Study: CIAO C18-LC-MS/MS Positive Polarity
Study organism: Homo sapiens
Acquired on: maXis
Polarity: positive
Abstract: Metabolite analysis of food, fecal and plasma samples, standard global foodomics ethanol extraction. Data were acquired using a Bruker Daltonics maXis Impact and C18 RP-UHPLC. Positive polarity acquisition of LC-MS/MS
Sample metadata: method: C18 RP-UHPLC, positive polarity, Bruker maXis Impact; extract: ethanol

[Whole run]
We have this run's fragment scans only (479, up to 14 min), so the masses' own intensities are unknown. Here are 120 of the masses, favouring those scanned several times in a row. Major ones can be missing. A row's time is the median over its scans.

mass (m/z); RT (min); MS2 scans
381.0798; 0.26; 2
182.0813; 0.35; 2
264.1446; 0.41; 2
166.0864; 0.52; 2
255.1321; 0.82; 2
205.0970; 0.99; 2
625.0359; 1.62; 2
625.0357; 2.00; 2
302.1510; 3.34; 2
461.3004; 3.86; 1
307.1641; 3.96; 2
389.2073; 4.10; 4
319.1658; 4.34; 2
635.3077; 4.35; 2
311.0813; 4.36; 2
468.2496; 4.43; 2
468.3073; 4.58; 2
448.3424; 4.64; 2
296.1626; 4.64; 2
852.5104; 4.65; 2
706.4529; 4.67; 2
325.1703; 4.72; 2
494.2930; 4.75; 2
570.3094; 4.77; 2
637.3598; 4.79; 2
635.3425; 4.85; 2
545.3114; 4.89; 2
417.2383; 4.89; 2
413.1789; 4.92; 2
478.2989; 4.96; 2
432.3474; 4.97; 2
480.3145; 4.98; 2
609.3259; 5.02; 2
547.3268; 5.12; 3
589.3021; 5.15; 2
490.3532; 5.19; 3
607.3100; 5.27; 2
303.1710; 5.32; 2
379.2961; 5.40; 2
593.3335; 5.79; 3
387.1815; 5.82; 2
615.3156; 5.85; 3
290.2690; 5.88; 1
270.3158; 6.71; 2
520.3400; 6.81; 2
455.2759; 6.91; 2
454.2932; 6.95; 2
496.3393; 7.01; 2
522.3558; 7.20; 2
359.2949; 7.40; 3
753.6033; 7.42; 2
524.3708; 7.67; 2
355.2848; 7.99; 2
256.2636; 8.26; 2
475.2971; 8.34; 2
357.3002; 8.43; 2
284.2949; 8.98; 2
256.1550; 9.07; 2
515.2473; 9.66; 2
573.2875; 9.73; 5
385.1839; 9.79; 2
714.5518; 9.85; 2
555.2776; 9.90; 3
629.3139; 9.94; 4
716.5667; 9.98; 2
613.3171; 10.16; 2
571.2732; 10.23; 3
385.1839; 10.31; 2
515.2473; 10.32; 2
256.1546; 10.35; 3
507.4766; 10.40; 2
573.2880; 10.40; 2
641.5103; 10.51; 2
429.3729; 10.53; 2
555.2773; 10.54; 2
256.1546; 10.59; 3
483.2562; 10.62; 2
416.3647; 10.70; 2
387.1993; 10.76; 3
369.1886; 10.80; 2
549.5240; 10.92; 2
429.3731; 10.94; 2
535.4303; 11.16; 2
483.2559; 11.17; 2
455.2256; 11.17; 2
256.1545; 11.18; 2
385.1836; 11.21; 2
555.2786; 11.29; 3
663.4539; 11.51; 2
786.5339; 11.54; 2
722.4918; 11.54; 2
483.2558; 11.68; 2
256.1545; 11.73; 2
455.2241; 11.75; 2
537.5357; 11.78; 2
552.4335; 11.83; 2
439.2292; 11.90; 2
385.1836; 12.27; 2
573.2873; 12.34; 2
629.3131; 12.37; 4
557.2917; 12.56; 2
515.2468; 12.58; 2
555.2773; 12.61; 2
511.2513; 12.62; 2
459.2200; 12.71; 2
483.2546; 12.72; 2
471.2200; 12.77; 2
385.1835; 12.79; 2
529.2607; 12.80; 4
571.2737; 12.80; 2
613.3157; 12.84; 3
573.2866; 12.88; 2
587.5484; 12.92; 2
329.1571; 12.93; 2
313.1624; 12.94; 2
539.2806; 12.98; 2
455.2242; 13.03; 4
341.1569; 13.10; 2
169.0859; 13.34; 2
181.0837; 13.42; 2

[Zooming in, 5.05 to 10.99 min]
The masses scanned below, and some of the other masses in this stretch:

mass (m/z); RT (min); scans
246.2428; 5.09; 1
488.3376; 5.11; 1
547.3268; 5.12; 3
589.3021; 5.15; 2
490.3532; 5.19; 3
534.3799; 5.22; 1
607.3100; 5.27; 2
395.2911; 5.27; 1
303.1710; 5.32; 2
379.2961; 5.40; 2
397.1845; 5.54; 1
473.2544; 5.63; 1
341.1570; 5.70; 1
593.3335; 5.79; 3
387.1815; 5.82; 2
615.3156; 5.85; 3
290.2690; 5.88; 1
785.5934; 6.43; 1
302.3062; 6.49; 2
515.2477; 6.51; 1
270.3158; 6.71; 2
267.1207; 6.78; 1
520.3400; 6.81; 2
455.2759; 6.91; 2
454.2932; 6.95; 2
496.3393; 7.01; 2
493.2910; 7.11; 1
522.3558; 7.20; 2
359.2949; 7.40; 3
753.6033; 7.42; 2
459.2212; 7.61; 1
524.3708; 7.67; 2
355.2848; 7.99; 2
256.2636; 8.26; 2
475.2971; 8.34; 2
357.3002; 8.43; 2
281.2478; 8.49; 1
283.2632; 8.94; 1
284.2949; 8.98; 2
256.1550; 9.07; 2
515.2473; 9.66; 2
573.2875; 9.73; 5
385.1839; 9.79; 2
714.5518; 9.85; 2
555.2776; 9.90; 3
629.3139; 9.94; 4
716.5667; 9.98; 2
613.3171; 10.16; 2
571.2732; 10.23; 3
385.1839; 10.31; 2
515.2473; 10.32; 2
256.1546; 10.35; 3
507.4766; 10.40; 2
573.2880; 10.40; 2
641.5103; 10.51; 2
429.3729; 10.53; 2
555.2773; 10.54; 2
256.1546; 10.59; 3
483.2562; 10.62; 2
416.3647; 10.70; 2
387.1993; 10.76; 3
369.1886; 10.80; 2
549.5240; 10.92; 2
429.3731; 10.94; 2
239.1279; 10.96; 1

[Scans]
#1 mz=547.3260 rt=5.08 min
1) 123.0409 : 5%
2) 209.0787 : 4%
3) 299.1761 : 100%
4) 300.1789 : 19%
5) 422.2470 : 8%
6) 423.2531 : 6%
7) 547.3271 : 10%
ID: Likely formula C32H42N4O4 ([M+H]+, ion C32H43N4O4+).
Annotated peaks: 547.3271: C32H43N4O4+ (precursor) | 423.2531: C27H35O4+ | 422.2470: C30H32NO+ | 299.1761: C18H23N2O2+

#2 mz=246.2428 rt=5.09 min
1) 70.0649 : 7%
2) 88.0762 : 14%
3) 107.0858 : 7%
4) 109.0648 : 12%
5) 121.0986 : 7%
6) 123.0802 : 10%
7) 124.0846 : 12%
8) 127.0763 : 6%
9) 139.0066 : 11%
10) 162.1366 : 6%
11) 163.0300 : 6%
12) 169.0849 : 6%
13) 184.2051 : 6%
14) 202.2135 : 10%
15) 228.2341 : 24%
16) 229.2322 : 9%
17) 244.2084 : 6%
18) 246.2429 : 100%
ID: Tentative composition C14H32NO2+.

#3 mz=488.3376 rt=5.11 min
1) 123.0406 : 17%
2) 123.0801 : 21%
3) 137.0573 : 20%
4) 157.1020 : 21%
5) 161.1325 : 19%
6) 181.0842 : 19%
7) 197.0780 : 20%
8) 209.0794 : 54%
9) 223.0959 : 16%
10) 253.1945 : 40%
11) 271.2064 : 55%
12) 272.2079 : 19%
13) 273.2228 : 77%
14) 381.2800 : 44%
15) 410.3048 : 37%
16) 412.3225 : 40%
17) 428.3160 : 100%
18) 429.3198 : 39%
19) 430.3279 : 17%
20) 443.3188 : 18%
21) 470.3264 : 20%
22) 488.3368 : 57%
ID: Ion formula C29H46NO5+; adduct and structure open. This scan alone may not settle the call.

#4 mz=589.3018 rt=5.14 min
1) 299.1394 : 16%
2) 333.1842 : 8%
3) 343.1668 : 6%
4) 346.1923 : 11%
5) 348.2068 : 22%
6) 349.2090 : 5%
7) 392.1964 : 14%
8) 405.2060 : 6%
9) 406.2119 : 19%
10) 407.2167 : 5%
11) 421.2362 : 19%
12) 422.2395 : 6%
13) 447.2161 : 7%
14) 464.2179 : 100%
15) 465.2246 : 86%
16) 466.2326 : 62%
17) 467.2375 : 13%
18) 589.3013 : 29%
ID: Likely formula C33H40N4O6 ([M+H]+, ion C33H41N4O6+). Likely class: Tetrapyrroles and derivatives.
Chance of each structure for C33H40N4O6 [M+H]+: CC=C1C(=CC2=NC(=Cc3[nH]c(CC4NC(=O)C(CC)=C4C)c(C)c3CCC(=O)O)C(CCC(=O)O)=C2C)NC(=O)C1C (in silico), p=13% | none of these, p=87%
Annotated peaks: 589.3013: C33H41N4O6+ (precursor) | 466.2326: C26H32N3O5+ | 465.2246: C26H31N3O5+• | 464.2179: C26H30N3O5+ | 447.2161: C28H31O5+ | 421.2362: C27H33O4+ | 406.2119: C24H28N3O3+ | 405.2060: C26H29O4+ | 392.1964: C23H26N3O3+ | 348.2068: C22H26N3O+ | 333.1842: C23H25O2+ | 299.1394: C17H19N2O3+

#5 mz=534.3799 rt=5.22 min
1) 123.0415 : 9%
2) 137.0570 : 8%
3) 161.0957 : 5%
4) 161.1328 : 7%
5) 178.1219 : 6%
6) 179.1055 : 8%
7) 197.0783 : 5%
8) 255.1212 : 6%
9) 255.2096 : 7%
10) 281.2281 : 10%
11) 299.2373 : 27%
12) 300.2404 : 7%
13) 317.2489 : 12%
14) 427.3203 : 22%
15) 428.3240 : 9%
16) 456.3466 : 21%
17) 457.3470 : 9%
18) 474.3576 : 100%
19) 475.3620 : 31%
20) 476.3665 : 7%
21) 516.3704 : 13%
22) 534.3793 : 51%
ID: Likely formula C31H51NO6 ([M+H]+, ion C31H52NO6+).
Annotated peaks: 534.3793: C31H52NO6+ (precursor) | 474.3576: C29H48NO4+ (C2H4O2 lost) | 456.3466: C29H46NO3+ (C2H6O3 lost) | 427.3203: C28H43O3+ | 299.2373: C21H31O+ | 255.2096: C19H27+ | 179.1055: C11H15O2+ | 178.1219: C11H16NO+ | 161.1328: C12H17+ | 161.0957: C11H13O+

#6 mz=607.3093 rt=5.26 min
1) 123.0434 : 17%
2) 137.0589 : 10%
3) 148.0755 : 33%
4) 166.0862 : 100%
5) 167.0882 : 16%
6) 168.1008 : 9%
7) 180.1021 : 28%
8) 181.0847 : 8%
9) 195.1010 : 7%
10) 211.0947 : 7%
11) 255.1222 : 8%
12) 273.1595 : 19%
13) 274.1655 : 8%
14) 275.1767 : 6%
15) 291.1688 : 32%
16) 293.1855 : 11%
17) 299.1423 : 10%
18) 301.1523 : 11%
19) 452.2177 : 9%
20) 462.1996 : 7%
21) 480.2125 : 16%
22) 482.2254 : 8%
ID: Tentative composition C30H48NaO11+. This ion alone may not settle the call. Some main peaks are unassigned, so the spectrum may be mixed.

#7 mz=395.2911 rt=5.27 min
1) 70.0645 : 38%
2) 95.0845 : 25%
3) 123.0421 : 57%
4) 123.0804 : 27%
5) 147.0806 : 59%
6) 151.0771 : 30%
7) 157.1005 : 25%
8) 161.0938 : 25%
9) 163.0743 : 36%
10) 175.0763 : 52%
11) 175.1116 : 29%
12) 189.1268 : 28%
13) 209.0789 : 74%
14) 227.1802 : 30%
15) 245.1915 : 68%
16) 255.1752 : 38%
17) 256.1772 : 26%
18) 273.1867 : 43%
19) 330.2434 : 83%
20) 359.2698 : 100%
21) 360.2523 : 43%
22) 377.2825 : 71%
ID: Tentative composition C22H39N2O4+. This scan alone may not settle the call.
Annotated peaks: 360.2523: C22H34NO3+ (H2O + NH3 lost) | 359.2698: C22H35N2O2+ (2 H2O lost) | 330.2434: C21H32NO2+ | 189.1268: C13H17O+ | 175.1116: C12H15O+ | 163.0743: C10H11O2+ | 157.1005: C12H13+ | 147.0806: C10H11O+ | 70.0645: C4H8N+

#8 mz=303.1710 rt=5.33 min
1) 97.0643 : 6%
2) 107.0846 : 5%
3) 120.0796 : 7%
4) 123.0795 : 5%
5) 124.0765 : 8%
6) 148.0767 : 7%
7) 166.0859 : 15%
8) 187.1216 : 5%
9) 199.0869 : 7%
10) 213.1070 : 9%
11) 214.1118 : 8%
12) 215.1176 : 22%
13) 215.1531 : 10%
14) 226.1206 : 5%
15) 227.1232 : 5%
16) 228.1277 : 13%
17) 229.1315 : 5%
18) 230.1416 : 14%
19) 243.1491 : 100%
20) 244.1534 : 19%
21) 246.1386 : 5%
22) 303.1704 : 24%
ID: Tentative composition C17H23N2O3+. Possibly formed in the source.
Annotated peaks: 303.1704: C17H23N2O3+ (precursor) | 243.1491: C15H19N2O+ (C2H4O2 lost) | 230.1416: C14H18N2O+• | 215.1176: C13H15N2O+ (C4H8O2 lost) | 199.0869: C12H11N2O+ | 166.0859: C9H12NO2+ | 124.0765: C7H10NO+ | 107.0846: C8H11+ | 97.0643: C6H9O+

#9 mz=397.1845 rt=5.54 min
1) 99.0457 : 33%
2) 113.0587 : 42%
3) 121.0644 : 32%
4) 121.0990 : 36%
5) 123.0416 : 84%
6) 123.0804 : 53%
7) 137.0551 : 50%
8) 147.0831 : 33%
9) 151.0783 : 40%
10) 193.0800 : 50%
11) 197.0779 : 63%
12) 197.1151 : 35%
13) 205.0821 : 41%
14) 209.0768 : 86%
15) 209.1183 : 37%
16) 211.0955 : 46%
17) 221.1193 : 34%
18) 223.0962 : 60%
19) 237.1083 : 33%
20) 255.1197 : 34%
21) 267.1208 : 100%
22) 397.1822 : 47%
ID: Tentative composition C18H30NaO8+. This spectrum alone may not be enough to confirm it.
Annotated peaks: 397.1822: C18H30NaO8+ (precursor) | 267.1208: C12H20NaO5+ | 223.0962: C12H15O4+ | 211.0955: C11H15O4+ | 197.1151: C9H18NaO3+ | 121.0644: C8H9O+ | 113.0587: C6H9O2+

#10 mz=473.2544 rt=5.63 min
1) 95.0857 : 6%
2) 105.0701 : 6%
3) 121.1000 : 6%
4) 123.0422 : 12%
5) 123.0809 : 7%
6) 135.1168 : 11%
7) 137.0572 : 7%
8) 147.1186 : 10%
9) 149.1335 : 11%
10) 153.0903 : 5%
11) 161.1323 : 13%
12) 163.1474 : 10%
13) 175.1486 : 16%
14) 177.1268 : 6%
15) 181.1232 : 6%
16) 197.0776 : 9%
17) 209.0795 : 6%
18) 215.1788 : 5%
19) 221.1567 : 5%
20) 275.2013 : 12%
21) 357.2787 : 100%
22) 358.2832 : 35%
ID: Small ions: 161.1323 C12H17+, 135.1168 C10H15+, 105.0701 C8H9+, 95.0857 C7H11+. No formula scored well. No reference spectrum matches.

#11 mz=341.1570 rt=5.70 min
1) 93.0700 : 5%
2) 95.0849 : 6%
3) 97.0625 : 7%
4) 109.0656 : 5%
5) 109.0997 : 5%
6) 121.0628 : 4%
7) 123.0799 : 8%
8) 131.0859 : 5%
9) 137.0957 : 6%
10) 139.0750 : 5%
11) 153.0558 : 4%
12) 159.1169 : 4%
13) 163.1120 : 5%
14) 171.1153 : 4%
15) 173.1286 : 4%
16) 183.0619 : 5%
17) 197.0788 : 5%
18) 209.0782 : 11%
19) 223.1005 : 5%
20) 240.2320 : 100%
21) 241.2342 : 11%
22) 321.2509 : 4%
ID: Tentative composition C15H26NaO7+. This spectrum alone may not be enough to confirm it. Some main peaks are unassigned, so the spectrum may be mixed.

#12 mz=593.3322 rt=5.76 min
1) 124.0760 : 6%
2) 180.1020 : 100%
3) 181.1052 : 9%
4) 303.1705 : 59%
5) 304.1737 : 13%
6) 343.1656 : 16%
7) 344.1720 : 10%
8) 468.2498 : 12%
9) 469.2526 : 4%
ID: [M+H]+ of C33H44N4O6; best candidate, uncertain: Urobilinogen, CCC1=C(C)C(Cc2[nH]c(Cc3[nH]c(CC4NC(=O)C(C)=C4CC)c(C)c3CCC(=O)O)c(CCC(=O)O)c2C)NC1=O. Likely class: Tetrapyrroles and derivatives.
Chance of each structure for C33H44N4O6 [M+H]+: Urobilinogen, CCC1=C(C)C(Cc2[nH]c(Cc3[nH]c(CC4NC(=O)C(C)=C4CC)c(C)c3CCC(=O)O)c(CCC(=O)O)c2C)NC1=O, p=65% | CCC1=C(C)C(Cc2[nH]c(Cc3[nH]c(CC4NC(=O)C(CC)=C4C)c(C)c3CCC(=O)O)c(CCC(=O)O)c2C)NC1=O, p=6% | none of these, p=29%
Annotated peaks: 468.2498: C26H34N3O5+ | 343.1656: C19H23N2O4+ | 303.1705: C17H23N2O3+ | 180.1020: C10H14NO2+ | 124.0760: C7H10NO+

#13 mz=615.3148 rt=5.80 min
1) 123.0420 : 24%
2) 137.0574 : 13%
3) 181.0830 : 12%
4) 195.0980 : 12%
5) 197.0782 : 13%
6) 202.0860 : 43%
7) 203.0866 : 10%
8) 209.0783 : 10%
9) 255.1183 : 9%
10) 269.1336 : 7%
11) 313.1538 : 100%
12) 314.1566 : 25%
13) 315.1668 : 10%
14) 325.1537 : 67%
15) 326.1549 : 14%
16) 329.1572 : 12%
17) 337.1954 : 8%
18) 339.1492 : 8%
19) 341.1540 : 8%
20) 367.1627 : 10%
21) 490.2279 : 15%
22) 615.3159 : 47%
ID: Appears at about the same time as scan 12, and together they fit one molecule, C33H44N4O6, as [M+H]+ there and [M+Na]+ here. So this ion is probably C33H44N4NaO6+.
Chance of each structure for C33H44N4O6 [M+Na]+: Urobilinogen, CCC1=C(C)C(Cc2[nH]c(Cc3[nH]c(CC4NC(=O)C(C)=C4CC)c(C)c3CCC(=O)O)c(CCC(=O)O)c2C)NC1=O, p=47% | none of these, p=53%
Annotated peaks: 615.3159: C33H44N4NaO6+ (precursor) | 367.1627: C19H24N2NaO4+ | 341.1540: C24H21O2+ | 339.1492: C23H19N2O+ | 337.1954: C26H25+ | 329.1572: C15H22N4NaO3+ | 325.1537: C19H21N2O3+ | 313.1538: C18H21N2O3+ | 202.0860: C12H12NO2+

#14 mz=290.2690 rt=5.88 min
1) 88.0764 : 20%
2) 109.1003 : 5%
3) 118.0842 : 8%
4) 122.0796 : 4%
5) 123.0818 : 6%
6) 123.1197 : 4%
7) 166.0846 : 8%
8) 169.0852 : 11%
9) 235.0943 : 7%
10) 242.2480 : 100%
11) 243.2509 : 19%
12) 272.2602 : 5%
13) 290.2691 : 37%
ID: Tentative composition C16H36NO3+. This spectrum alone may not be enough to confirm it.
Annotated peaks: 290.2691: C16H36NO3+ (precursor) | 242.2480: C15H32NO+ (CH4O2 lost) | 109.1003: C8H13+ | 88.0764: C4H10NO+

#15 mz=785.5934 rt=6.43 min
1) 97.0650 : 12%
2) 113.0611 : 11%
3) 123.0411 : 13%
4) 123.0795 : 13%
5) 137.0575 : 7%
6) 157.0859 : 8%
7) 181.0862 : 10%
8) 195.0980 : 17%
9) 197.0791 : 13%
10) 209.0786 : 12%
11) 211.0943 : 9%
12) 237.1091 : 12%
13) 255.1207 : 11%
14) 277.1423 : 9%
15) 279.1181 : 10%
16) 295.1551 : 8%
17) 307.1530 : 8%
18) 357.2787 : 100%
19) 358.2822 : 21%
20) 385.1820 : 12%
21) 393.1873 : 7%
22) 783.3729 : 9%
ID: Tentative composition C48H81O8+.
Annotated peaks: 357.2787: C24H37O2+ | 307.1530: C17H23O5+ | 277.1423: C16H21O4+ | 157.0859: C8H13O3+ | 97.0650: C6H9O+

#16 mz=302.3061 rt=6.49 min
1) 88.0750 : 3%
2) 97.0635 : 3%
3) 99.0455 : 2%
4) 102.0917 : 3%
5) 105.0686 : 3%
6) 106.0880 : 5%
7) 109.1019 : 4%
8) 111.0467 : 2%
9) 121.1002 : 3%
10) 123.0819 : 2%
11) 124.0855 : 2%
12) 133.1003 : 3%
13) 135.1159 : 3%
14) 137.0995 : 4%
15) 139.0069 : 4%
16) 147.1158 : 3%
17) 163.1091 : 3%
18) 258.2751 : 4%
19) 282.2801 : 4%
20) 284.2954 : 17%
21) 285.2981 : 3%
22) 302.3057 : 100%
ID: Tentative composition C18H40NO2+.

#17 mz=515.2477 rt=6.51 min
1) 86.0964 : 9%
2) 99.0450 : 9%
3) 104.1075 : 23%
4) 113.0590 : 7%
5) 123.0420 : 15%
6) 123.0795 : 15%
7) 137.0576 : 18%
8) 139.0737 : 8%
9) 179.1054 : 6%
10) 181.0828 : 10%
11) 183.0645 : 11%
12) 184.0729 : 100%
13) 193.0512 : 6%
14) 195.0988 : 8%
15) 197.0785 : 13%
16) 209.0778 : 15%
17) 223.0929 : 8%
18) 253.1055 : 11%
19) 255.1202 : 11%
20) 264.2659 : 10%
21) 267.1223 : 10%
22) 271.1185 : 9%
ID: Small ions: 104.1075 C5H14NO+, 86.0964 C5H12N+. Commonly read as 104.1075 (choline), though other structures fit. No formula scored well. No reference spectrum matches.

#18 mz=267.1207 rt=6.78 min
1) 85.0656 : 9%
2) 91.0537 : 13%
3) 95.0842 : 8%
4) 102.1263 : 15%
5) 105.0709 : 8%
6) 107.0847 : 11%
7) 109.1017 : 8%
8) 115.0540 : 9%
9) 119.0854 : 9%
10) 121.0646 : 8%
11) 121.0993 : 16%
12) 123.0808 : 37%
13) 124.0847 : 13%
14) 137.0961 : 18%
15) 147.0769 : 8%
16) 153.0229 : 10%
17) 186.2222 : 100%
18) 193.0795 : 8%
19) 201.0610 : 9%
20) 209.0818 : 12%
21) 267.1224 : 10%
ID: Small ions: 147.0769 C5H11N2O3+, 137.0961 C9H13O+, 121.0646 C8H9O+, 119.0854 C9H11+, 115.0540 C9H7+, 91.0537 C7H7+. No formula scored well. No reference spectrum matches.

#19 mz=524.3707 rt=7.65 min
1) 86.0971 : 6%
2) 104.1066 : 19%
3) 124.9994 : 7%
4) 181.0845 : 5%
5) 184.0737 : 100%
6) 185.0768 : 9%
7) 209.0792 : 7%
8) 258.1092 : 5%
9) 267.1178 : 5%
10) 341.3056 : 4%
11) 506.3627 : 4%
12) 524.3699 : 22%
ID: [M+H]+ of LPC 18:0, C26H54NO7P (rule-based lipid annotation). The spectrum gives chain length, not branching or attachment site.
Annotated peaks: 524.3699: C26H55NO7P+ (precursor) | 341.3056: C21H41O3+ | 258.1092: C8H21NO6P+ | 184.0737: C5H15NO4P+ | 124.9994: C2H6O4P+ | 104.1066: C5H14NO+ | 86.0971: C5H12N+

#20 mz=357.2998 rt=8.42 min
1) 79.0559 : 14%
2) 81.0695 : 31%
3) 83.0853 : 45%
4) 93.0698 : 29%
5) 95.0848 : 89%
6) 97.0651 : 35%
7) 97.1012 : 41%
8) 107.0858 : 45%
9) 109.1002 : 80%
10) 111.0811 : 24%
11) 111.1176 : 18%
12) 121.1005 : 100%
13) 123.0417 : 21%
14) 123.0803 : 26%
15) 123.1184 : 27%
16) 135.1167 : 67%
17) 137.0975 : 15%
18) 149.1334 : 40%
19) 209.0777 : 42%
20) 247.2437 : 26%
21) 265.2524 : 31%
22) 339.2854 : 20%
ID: Likely formula C21H40O4 ([M+H]+, ion C21H41O4+). Likely class: Glycerolipids.
Annotated peaks: 265.2524: C18H33O+ (C3H8O3 lost) | 149.1334: C11H17+ | 135.1167: C10H15+ | 111.1176: C8H15+ | 111.0811: C7H11O+ | 109.1002: C8H13+ | 107.0858: C8H11+ | 97.1012: C7H13+ | 97.0651: C6H9O+ | 95.0848: C7H11+ | 93.0698: C7H9+ | 83.0853: C6H11+ | 81.0695: C6H9+

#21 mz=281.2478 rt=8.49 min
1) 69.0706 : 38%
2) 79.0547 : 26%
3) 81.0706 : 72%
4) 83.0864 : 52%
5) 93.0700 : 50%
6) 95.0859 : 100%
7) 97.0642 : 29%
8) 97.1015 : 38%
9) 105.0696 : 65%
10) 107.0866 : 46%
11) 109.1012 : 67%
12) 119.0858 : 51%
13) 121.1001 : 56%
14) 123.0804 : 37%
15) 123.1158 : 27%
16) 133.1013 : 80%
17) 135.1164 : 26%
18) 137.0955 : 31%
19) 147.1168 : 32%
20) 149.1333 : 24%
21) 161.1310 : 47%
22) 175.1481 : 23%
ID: Ion formula C18H33O2+; adduct and structure open. Likely class: Fatty Acyls.
Annotated peaks: 149.1333: C11H17+ | 147.1168: C11H15+ | 137.0955: C9H13O+ | 135.1164: C10H15+ | 133.1013: C10H13+ | 123.1158: C9H15+ | 119.0858: C9H11+ | 109.1012: C8H13+ | 105.0696: C8H9+ | 97.1015: C7H13+ | 97.0642: C6H9O+ | 95.0859: C7H11+ | 93.0700: C7H9+ | 83.0864: C6H11+ | 81.0706: C6H9+ | 79.0547: C6H7+ | 69.0706: C5H9+

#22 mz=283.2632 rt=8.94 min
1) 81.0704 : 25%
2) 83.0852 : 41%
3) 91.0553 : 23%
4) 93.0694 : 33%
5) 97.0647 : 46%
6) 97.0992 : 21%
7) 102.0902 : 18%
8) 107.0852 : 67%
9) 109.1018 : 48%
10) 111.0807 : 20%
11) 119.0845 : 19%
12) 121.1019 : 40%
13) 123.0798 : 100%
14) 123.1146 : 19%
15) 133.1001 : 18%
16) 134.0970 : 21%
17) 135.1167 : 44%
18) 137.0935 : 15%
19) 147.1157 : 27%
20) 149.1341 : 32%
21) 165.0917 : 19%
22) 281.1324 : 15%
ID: Ion formula C18H35O2+; adduct and structure open.
Annotated peaks: 135.1167: C10H15+ | 119.0845: C9H11+ | 111.0807: C7H11O+ | 109.1018: C8H13+ | 107.0852: C8H11+ | 97.0647: C6H9O+ | 93.0694: C7H9+ | 83.0852: C6H11+ | 81.0704: C6H9+

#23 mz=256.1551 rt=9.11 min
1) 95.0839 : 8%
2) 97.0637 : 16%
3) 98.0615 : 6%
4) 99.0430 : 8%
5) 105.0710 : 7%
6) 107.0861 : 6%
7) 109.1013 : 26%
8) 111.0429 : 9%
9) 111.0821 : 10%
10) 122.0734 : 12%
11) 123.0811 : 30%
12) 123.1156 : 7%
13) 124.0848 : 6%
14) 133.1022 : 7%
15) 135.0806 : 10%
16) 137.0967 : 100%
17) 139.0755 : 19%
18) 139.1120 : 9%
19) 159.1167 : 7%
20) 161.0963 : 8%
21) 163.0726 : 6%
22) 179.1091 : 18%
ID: Ion formula C13H22NO4+; adduct and structure open.
Annotated peaks: 161.0963: C11H13O+ | 159.1167: C12H15+ | 139.1120: C9H15O+ | 139.0755: C8H11O2+ | 137.0967: C9H13O+ | 135.0806: C9H11O+ | 122.0734: C8H10O+• | 109.1013: C8H13+ | 107.0861: C8H11+ | 99.0430: C5H7O2+

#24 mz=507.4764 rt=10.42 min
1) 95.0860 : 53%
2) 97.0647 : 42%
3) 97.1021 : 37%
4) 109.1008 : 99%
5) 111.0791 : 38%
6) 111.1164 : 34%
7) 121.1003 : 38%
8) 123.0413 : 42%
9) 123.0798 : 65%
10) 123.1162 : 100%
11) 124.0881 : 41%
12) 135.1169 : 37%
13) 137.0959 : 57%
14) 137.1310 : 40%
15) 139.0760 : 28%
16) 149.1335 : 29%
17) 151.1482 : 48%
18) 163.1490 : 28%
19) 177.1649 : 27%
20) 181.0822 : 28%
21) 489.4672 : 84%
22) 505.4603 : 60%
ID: Level 4: C33H62O3 | [M+H]+.
Annotated peaks: 489.4672: C33H61O2+ (H2O lost) | 163.1490: C12H19+ | 151.1482: C11H19+ | 139.0760: C8H11O2+ | 137.0959: C9H13O+ | 135.1169: C10H15+ | 123.1162: C9H15+ | 111.1164: C8H15+ | 109.1008: C8H13+ | 97.1021: C7H13+ | 97.0647: C6H9O+ | 95.0860: C7H11+

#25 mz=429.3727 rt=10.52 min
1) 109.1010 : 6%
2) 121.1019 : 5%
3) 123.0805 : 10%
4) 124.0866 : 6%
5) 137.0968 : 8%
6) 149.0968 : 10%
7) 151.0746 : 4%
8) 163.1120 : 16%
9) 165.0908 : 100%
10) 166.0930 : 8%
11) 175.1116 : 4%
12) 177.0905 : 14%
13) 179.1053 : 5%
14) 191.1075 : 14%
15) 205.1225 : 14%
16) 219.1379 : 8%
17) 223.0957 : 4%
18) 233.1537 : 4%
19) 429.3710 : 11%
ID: Ion formula C29H49O2+; adduct and structure open. Likely class: Prenol lipids.
Chance of each structure for C29H48O2 [M+H]+: Cc1c(C)c2c(c(C)c1O)CCC(C)(C=CCC(C)CCCC(C)CCCC(C)C)O2, p=26% | none of these, p=74%
Annotated peaks: 429.3710: C29H49O2+ (precursor) | 233.1537: C15H21O2+ | 219.1379: C14H19O2+ | 205.1225: C13H17O2+ | 191.1075: C12H15O2+ | 177.0905: C11H13O2+ | 175.1116: C12H15O+ | 165.0908: C10H13O2+ | 163.1120: C11H15O+ | 151.0746: C9H11O2+ | 149.0968: C10H13O+ | 137.0968: C9H13O+ | 109.1010: C8H13+

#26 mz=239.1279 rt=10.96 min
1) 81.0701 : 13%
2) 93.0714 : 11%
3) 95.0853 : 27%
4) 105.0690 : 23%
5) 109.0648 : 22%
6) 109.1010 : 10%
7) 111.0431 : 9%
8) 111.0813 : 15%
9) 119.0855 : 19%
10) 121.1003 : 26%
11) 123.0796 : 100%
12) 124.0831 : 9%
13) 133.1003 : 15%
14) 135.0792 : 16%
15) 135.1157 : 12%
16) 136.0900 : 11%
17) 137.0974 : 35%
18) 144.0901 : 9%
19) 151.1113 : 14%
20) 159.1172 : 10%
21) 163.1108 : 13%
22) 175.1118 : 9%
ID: Ion formula C13H19O4+; adduct and structure open.
Chance of each structure for C13H18O4 [M+H]+: CC12C=CC3(OO1)C(C)(C)CCC(=O)C3(C)O2, p=12% | none of these, p=88%
Annotated peaks: 175.1118: C12H15O+ (CH2O2 + H2O lost) | 163.1108: C11H15O+ (C2H4O3 lost) | 159.1172: C12H15+ (CH4O4 lost) | 151.1113: C10H15O+ (C3H4O3 lost) | 133.1003: C10H13+ | 119.0855: C9H11+ | 111.0813: C7H11O+ | 111.0431: C6H7O2+ | 109.1010: C8H13+ | 109.0648: C7H9O+ | 105.0690: C8H9+ | 95.0853: C7H11+ | 81.0701: C6H9+

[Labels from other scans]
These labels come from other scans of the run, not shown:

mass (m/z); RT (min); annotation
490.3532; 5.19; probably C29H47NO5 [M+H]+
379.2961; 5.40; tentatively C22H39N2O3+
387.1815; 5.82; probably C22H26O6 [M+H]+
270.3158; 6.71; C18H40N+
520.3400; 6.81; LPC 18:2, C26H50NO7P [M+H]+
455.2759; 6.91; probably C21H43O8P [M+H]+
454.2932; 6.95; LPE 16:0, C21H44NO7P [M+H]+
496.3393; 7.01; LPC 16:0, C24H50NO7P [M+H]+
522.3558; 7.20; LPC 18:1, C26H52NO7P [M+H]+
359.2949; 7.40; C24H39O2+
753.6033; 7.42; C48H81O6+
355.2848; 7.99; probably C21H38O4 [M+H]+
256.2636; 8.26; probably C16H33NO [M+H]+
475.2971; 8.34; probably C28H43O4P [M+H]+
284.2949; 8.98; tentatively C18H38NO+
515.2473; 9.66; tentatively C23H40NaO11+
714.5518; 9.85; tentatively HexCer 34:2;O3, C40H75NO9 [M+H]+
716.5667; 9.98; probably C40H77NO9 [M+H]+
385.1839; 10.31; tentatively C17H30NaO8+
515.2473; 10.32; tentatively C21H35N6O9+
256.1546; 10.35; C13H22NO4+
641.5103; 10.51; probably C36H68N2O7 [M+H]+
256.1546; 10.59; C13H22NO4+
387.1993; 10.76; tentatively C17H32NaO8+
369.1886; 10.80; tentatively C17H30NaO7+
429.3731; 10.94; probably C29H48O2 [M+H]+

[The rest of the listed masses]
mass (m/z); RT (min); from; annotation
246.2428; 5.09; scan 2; tentatively C14H32NO2+
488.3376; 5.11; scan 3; probably C29H46NO5+
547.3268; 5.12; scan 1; probably C32H42N4O4 [M+H]+
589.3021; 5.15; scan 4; probably C33H40N4O6 [M+H]+
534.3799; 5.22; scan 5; probably C31H51NO6 [M+H]+
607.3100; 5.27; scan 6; tentatively C30H48NaO11+ (the spectrum may be mixed)
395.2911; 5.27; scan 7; tentatively C22H39N2O4+
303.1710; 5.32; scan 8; tentatively C17H23N2O3+
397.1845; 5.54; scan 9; tentatively C18H30NaO8+
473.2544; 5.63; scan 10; unassigned
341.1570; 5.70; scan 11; tentatively C15H26NaO7+ (the spectrum may be mixed)
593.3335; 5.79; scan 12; tentatively Urobilinogen, C33H44N4O6 [M+H]+
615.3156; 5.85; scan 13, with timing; probably [M+Na]+ of the molecule that gives 593.3335 (tentatively Urobilinogen)
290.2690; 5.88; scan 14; tentatively C16H36NO3+
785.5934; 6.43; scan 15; tentatively C48H81O8+
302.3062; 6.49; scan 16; tentatively C18H40NO2+
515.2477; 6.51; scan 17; unassigned
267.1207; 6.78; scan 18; unassigned
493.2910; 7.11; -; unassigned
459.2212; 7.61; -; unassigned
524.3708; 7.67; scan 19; LPC 18:0, C26H54NO7P [M+H]+
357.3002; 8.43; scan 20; probably C21H40O4 [M+H]+
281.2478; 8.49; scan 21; C18H33O2+
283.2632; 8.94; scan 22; C18H35O2+
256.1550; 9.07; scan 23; C13H22NO4+
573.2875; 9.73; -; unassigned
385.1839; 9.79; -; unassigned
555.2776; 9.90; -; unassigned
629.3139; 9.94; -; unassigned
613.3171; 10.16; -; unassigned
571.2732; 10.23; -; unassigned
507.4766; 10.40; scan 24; probably C33H62O3 [M+H]+
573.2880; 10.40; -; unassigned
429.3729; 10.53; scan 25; C29H49O2+
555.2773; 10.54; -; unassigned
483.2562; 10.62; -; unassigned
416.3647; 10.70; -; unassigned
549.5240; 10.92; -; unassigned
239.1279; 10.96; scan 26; C13H19O4+

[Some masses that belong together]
- At 5.79 min, 2 masses probably come from one molecule, tentatively Urobilinogen (C33H44N4O6): 593.3335 [M+H]+ and 615.3156 [M+Na]+.